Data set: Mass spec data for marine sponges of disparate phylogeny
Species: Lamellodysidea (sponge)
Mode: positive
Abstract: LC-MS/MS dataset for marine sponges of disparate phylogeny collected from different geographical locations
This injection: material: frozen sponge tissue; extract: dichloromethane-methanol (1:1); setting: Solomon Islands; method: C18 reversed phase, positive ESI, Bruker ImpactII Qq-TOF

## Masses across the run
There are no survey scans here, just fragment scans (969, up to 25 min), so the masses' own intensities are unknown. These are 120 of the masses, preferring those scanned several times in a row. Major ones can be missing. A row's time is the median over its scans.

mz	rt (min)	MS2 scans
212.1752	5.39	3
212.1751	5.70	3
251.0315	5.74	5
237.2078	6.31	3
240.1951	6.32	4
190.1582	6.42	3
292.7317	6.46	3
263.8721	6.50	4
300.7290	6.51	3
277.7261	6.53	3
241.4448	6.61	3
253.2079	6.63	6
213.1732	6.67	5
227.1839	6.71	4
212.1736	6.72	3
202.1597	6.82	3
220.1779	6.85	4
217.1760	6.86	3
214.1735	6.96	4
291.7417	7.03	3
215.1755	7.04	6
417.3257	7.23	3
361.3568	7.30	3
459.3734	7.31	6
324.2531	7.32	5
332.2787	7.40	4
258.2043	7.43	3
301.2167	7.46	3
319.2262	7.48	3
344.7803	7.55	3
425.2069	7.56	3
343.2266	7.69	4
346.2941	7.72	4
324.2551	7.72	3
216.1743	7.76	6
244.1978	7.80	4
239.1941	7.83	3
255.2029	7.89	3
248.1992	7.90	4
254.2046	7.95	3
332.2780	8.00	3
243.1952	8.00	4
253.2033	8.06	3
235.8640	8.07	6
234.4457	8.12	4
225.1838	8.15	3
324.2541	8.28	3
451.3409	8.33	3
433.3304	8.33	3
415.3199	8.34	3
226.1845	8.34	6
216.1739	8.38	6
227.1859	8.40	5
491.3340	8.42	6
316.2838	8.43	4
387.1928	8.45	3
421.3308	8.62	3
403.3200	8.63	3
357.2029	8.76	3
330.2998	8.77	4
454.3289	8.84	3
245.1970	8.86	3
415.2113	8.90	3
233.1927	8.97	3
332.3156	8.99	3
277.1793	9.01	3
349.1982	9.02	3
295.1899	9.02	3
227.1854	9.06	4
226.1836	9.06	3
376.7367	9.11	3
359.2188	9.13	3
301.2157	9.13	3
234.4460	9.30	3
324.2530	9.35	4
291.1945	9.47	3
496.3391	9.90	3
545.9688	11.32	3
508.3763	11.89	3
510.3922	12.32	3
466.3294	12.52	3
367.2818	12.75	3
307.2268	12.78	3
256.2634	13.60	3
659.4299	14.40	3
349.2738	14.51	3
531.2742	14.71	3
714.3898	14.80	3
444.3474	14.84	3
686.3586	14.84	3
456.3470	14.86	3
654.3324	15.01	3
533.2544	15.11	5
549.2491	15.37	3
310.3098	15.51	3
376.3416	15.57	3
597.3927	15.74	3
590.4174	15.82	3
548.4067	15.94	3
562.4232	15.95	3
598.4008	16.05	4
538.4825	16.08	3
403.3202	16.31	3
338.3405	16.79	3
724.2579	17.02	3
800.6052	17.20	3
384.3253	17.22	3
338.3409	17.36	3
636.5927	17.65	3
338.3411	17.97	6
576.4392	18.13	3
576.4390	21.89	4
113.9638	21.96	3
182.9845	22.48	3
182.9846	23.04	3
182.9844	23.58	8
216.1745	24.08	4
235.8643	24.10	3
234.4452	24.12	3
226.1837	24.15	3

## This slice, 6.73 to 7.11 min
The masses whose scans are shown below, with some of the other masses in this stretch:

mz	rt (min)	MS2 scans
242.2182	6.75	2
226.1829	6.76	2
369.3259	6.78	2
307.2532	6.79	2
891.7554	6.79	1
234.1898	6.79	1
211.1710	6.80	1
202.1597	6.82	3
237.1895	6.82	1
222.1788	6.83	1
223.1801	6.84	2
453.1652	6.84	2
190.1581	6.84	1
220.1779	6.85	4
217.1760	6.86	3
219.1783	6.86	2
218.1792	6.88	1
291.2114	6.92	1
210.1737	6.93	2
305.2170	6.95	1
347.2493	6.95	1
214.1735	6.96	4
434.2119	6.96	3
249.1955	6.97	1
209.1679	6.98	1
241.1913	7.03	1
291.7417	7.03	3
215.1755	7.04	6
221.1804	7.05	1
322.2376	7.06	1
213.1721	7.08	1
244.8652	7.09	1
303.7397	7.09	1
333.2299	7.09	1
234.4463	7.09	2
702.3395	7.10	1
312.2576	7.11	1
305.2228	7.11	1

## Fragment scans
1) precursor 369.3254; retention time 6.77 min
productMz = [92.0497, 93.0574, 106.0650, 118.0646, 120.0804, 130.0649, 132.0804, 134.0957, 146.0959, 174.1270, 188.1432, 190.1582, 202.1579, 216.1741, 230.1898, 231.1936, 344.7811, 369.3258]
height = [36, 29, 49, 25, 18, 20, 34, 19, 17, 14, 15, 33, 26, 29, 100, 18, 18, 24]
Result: Likely formula C25H40N2 ([M+H]+, ion C25H41N2+). This scan alone may not settle the call.
Possible structures for C25H40N2 [M+H]+ (probability):
  Haliclonadiamine, C1=CC2C(CC3CCCCC32)NCCCNC2CC3CCCCC3C2C=C1, p=0.06
  1,4-bis(2-adamantyl)-1,4-diazepane, C1CN(C2C3CC4CC(C3)CC2C4)CCN(C2C3CC4CC(C3)CC2C4)C1, p=0.04
  1,3-bis(1-tricyclo[5.3.1.03,9]undecanyl)imidazolidine, C1CC2CC3CC(N4CCN(C56CC7CCCC(C5)C(C7)C6)C4)(C2)CC3C1, p=0.04
  something else, p=0.86
Fragment ions:
  369.3258: precursor
  118.0646: C8H8N+
  106.0650: C7H8N+
  93.0574: C6H7N+•
  92.0497: C6H6N+

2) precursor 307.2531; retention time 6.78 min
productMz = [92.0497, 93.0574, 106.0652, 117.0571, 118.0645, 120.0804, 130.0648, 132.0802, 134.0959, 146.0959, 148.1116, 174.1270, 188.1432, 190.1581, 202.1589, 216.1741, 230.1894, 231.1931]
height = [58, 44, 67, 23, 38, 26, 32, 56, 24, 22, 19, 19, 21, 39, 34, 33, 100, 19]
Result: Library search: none. Formula: undetermined. By mass alone: 106.0652 C7H8N+, 92.0497 C6H6N+.

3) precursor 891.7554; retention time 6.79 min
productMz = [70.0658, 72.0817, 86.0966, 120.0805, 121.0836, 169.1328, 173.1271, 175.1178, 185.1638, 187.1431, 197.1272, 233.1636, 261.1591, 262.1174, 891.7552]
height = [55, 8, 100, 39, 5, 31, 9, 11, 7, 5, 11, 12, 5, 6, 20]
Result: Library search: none. Formula: undetermined. By mass alone: 86.0966 C5H12N+, 72.0817 C4H10N+, 70.0658 C4H8N+. Commonly read as 86.0966 (leucine or isoleucine immonium), 70.0658 (proline immonium), though other structures fit.

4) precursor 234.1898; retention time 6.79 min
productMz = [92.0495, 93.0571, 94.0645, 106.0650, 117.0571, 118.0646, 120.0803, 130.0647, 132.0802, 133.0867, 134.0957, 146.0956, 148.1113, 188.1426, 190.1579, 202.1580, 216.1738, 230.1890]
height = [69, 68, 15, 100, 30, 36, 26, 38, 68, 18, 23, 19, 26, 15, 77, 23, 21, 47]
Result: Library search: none. Formula: undetermined.

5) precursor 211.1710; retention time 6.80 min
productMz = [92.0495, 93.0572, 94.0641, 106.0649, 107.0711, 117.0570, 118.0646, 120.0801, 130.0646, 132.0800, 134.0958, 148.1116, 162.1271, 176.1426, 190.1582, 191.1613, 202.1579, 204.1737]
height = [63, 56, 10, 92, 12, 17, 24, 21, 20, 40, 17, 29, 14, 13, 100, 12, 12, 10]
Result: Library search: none. Formula: undetermined.

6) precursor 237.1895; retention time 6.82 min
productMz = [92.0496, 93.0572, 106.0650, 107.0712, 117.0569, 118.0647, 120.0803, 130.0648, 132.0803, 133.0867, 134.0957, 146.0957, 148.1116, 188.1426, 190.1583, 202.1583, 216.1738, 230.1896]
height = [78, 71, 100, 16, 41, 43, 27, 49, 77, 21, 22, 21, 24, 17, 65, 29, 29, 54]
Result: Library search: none. Formula: undetermined.

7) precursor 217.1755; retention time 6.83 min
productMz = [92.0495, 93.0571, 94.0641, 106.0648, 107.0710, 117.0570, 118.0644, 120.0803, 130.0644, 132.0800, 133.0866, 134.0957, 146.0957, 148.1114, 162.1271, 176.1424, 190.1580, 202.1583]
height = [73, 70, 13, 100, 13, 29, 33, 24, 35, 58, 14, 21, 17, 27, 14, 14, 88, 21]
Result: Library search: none. Formula: undetermined.

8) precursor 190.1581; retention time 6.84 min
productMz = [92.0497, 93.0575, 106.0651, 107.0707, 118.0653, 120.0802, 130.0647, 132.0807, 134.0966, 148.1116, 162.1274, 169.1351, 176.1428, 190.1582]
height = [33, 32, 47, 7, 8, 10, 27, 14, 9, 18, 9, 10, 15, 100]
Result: The ion is C13H20N+. Possibly formed in the source.
Fragment ions:
  118.0653: C8H8N+ (C5H12 lost)
  106.0651: C7H8N+ (C6H12 lost)
  93.0575: C6H7N+•
  92.0497: C6H6N+ (C7H14 lost)

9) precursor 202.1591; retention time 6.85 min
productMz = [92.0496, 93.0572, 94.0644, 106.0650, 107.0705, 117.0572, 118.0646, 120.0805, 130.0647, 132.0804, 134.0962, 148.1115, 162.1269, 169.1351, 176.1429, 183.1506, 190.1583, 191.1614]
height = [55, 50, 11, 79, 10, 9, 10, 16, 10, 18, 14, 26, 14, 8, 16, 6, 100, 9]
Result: The ion is C14H20N+. Class: Pyridines and derivatives.
Fragment ions:
  118.0646: C8H8N+ (C6H12 lost)
  106.0650: C7H8N+ (C7H12 lost)
  94.0644: C6H8N+
  93.0572: C6H7N+•
  92.0496: C6H6N+

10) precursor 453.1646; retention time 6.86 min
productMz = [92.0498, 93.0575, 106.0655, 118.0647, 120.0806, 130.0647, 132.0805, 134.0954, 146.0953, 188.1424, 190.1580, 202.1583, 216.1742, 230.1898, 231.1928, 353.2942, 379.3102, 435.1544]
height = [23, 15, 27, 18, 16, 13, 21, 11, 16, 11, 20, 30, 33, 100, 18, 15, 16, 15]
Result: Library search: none. Formula: undetermined. Neutral losses: H2O to 435.1544. By mass alone: 118.0647 C8H8N+, 106.0655 C7H8N+, 92.0498 C6H6N+.

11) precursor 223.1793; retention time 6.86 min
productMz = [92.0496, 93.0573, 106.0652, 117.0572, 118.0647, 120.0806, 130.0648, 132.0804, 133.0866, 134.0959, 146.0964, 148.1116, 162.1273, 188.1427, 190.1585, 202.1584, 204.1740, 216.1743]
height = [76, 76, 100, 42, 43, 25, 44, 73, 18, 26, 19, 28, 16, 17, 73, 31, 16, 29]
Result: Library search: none. Ranked ion formulas (unconfirmed): C13H23N2O+, score 0.29. By mass alone: 106.0652 C7H8N+, 92.0496 C6H6N+.

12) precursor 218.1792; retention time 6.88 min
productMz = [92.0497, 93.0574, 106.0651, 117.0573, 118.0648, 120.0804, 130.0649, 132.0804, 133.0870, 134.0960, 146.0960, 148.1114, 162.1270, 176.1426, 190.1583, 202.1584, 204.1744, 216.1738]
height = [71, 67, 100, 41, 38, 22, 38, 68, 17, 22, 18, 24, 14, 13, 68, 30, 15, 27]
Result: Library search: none. Formula: undetermined.

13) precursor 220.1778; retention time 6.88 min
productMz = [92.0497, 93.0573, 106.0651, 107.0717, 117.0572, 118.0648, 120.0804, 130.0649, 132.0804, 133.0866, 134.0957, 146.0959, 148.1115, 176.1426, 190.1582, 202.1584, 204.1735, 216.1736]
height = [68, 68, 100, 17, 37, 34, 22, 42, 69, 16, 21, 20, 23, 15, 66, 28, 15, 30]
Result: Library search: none. Formula: undetermined.

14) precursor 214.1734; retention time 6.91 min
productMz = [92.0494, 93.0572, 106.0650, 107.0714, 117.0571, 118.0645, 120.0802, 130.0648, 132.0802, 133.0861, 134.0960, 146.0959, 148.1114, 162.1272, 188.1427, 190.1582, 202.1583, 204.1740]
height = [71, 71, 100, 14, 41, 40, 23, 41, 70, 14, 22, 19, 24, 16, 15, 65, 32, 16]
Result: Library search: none. Formula: undetermined.

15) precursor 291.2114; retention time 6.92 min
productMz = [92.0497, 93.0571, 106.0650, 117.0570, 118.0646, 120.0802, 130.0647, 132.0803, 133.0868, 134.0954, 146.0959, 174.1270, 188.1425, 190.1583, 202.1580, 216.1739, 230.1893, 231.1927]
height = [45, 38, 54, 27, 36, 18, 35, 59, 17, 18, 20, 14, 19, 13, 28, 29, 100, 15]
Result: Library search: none. Formula: undetermined.

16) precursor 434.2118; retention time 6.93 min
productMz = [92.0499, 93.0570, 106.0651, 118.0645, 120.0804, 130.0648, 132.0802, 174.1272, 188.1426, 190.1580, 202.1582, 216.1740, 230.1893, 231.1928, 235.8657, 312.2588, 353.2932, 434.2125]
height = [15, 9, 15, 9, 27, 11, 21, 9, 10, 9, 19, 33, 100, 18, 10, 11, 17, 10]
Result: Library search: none. Ranked ion formulas (unconfirmed): C30H28NO2+, score 0.43. By mass alone: 118.0645 C8H8N+, 106.0651 C7H8N+, 92.0499 C6H6N+.

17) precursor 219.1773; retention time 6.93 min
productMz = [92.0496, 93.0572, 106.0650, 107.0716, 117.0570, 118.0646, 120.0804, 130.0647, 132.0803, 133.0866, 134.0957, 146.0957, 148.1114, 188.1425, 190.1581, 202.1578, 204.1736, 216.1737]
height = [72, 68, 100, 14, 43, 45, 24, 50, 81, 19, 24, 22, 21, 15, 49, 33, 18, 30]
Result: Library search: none. Formula: undetermined.

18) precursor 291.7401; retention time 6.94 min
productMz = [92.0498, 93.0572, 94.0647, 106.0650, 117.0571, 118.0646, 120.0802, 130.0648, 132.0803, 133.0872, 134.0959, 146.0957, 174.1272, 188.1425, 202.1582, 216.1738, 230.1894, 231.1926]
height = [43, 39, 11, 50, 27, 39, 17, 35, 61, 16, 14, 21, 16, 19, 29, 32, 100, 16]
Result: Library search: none. Formula: undetermined.

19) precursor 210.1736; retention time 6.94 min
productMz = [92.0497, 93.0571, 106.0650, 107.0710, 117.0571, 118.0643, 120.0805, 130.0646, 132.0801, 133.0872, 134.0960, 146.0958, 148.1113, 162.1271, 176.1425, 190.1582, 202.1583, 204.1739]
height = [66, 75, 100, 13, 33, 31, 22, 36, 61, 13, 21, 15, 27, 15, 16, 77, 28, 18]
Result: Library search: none. Formula: undetermined.

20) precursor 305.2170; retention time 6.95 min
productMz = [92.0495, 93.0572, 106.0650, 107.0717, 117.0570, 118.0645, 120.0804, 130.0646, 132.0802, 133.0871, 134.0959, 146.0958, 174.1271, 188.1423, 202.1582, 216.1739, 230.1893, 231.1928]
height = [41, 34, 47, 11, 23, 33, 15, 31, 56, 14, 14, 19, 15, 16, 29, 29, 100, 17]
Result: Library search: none. Formula: undetermined. By mass alone: 92.0495 C6H6N+.

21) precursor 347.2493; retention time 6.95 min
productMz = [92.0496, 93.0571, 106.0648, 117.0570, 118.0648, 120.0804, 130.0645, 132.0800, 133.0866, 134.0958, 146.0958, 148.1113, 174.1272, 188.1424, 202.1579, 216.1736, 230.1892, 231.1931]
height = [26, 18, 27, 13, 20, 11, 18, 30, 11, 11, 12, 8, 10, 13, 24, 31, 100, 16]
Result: Best ion formula, uncertain: C24H31N2+.
Fragment ions:
  118.0648: C8H8N+
  117.0570: C8H7N+•
  106.0648: C7H8N+
  93.0571: C6H7N+•
  92.0496: C6H6N+

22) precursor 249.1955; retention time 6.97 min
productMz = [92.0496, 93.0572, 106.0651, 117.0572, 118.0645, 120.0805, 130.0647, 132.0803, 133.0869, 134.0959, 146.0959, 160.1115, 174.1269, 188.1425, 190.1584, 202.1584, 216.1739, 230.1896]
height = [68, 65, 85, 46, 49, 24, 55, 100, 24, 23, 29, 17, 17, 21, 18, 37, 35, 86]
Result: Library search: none. Formula: undetermined. By mass alone: 118.0645 C8H8N+, 106.0651 C7H8N+, 92.0496 C6H6N+.

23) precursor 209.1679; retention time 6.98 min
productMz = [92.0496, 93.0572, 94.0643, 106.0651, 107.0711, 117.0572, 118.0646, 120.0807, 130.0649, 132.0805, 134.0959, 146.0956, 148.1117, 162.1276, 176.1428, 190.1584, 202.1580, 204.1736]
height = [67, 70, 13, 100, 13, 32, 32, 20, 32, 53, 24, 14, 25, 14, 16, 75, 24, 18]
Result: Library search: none. Formula: undetermined.

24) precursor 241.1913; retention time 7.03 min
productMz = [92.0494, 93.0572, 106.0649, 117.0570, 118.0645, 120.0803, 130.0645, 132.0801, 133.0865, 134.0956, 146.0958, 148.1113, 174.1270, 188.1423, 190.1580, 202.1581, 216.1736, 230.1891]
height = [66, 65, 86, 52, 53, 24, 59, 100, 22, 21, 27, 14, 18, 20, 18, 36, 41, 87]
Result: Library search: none. Formula: undetermined.

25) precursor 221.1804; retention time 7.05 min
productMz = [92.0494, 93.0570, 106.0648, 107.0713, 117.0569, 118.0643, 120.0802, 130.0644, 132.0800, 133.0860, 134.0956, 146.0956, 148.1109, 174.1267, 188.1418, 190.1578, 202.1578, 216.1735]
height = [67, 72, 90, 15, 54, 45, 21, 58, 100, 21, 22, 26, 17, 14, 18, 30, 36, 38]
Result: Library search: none. Formula: undetermined.

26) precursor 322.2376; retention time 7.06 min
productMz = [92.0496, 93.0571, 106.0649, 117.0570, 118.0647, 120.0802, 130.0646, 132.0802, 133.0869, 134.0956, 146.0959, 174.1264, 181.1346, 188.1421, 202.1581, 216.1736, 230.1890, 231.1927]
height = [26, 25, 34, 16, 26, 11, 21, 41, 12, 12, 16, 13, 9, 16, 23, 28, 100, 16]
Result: Likely formula C19H31NO3 ([M+H]+, ion C19H32NO3+).
Fragment ions:
  118.0647: C8H8N+
  117.0570: C8H7N+•
  106.0649: C7H8N+
  93.0571: C6H7N+•
  92.0496: C6H6N+

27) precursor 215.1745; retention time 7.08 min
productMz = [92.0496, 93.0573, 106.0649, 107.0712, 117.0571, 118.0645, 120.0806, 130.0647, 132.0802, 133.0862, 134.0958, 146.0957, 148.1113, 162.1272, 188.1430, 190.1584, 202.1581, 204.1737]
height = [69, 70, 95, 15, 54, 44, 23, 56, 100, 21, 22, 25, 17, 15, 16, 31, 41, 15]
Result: Best ion formula, uncertain: C11H23N2O2+.

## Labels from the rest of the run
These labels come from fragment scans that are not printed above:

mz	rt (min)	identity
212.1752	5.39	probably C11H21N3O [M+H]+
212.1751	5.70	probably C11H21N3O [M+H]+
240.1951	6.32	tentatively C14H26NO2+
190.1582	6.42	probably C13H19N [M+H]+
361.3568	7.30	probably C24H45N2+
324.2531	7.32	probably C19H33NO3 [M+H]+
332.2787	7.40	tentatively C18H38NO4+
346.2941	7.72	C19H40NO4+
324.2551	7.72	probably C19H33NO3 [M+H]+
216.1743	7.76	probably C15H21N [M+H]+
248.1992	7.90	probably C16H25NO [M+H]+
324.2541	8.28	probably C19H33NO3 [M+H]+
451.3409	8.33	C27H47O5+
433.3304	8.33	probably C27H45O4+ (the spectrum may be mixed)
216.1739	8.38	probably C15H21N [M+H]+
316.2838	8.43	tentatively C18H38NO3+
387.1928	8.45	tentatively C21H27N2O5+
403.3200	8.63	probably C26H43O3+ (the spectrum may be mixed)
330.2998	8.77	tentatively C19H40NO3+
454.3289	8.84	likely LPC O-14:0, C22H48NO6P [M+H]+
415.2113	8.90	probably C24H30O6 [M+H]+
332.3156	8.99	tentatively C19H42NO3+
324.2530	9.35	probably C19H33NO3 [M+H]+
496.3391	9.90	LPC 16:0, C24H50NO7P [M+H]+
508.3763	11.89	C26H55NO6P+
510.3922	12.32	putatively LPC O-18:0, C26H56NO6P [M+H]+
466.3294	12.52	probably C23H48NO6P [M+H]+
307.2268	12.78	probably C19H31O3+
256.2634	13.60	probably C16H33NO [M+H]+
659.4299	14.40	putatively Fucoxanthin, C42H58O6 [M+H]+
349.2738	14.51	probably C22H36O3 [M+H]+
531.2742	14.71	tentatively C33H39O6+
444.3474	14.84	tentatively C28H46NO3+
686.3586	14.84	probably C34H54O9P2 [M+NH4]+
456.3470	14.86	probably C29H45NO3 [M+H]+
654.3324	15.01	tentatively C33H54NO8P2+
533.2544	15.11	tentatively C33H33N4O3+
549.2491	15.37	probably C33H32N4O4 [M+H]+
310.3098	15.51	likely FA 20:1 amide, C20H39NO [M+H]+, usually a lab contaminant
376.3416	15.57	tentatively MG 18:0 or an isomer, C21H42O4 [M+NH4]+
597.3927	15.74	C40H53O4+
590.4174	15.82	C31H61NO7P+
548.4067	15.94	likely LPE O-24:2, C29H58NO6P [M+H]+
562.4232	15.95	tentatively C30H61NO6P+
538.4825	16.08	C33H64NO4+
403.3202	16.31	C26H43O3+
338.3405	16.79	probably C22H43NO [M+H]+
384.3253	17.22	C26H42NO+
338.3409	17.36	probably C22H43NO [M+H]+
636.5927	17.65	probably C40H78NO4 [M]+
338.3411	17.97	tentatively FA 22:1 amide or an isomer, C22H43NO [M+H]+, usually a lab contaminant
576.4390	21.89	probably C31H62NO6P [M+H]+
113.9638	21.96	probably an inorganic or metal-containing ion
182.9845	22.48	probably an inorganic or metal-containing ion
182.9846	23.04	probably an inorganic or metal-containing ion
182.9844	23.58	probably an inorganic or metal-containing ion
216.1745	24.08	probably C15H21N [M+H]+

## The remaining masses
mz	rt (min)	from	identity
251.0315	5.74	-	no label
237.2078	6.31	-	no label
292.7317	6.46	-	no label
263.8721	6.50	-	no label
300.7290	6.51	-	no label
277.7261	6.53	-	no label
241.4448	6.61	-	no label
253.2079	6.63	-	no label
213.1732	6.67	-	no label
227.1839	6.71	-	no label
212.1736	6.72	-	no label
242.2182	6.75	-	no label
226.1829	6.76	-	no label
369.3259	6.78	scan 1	probably C25H40N2 [M+H]+
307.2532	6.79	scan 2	no label
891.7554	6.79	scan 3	no label
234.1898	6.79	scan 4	no label
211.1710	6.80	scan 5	no label
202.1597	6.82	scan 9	C14H20N+
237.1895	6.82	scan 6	no label
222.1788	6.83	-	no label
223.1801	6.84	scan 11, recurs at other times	no label (perhaps background, or a peak's tail)
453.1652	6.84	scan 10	no label
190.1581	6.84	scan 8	C13H20N+
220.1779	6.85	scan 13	no label
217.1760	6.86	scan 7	no label
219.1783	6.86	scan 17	no label
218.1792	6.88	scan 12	no label
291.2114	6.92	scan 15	no label
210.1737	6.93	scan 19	no label
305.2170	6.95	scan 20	no label
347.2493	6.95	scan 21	tentatively C24H31N2+
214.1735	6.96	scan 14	no label
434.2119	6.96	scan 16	no label
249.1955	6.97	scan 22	no label
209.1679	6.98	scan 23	no label
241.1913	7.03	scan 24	no label
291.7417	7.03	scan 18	no label
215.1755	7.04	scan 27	tentatively C11H23N2O2+
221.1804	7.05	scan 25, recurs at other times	no label (perhaps background, or a peak's tail)
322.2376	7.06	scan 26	probably C19H31NO3 [M+H]+
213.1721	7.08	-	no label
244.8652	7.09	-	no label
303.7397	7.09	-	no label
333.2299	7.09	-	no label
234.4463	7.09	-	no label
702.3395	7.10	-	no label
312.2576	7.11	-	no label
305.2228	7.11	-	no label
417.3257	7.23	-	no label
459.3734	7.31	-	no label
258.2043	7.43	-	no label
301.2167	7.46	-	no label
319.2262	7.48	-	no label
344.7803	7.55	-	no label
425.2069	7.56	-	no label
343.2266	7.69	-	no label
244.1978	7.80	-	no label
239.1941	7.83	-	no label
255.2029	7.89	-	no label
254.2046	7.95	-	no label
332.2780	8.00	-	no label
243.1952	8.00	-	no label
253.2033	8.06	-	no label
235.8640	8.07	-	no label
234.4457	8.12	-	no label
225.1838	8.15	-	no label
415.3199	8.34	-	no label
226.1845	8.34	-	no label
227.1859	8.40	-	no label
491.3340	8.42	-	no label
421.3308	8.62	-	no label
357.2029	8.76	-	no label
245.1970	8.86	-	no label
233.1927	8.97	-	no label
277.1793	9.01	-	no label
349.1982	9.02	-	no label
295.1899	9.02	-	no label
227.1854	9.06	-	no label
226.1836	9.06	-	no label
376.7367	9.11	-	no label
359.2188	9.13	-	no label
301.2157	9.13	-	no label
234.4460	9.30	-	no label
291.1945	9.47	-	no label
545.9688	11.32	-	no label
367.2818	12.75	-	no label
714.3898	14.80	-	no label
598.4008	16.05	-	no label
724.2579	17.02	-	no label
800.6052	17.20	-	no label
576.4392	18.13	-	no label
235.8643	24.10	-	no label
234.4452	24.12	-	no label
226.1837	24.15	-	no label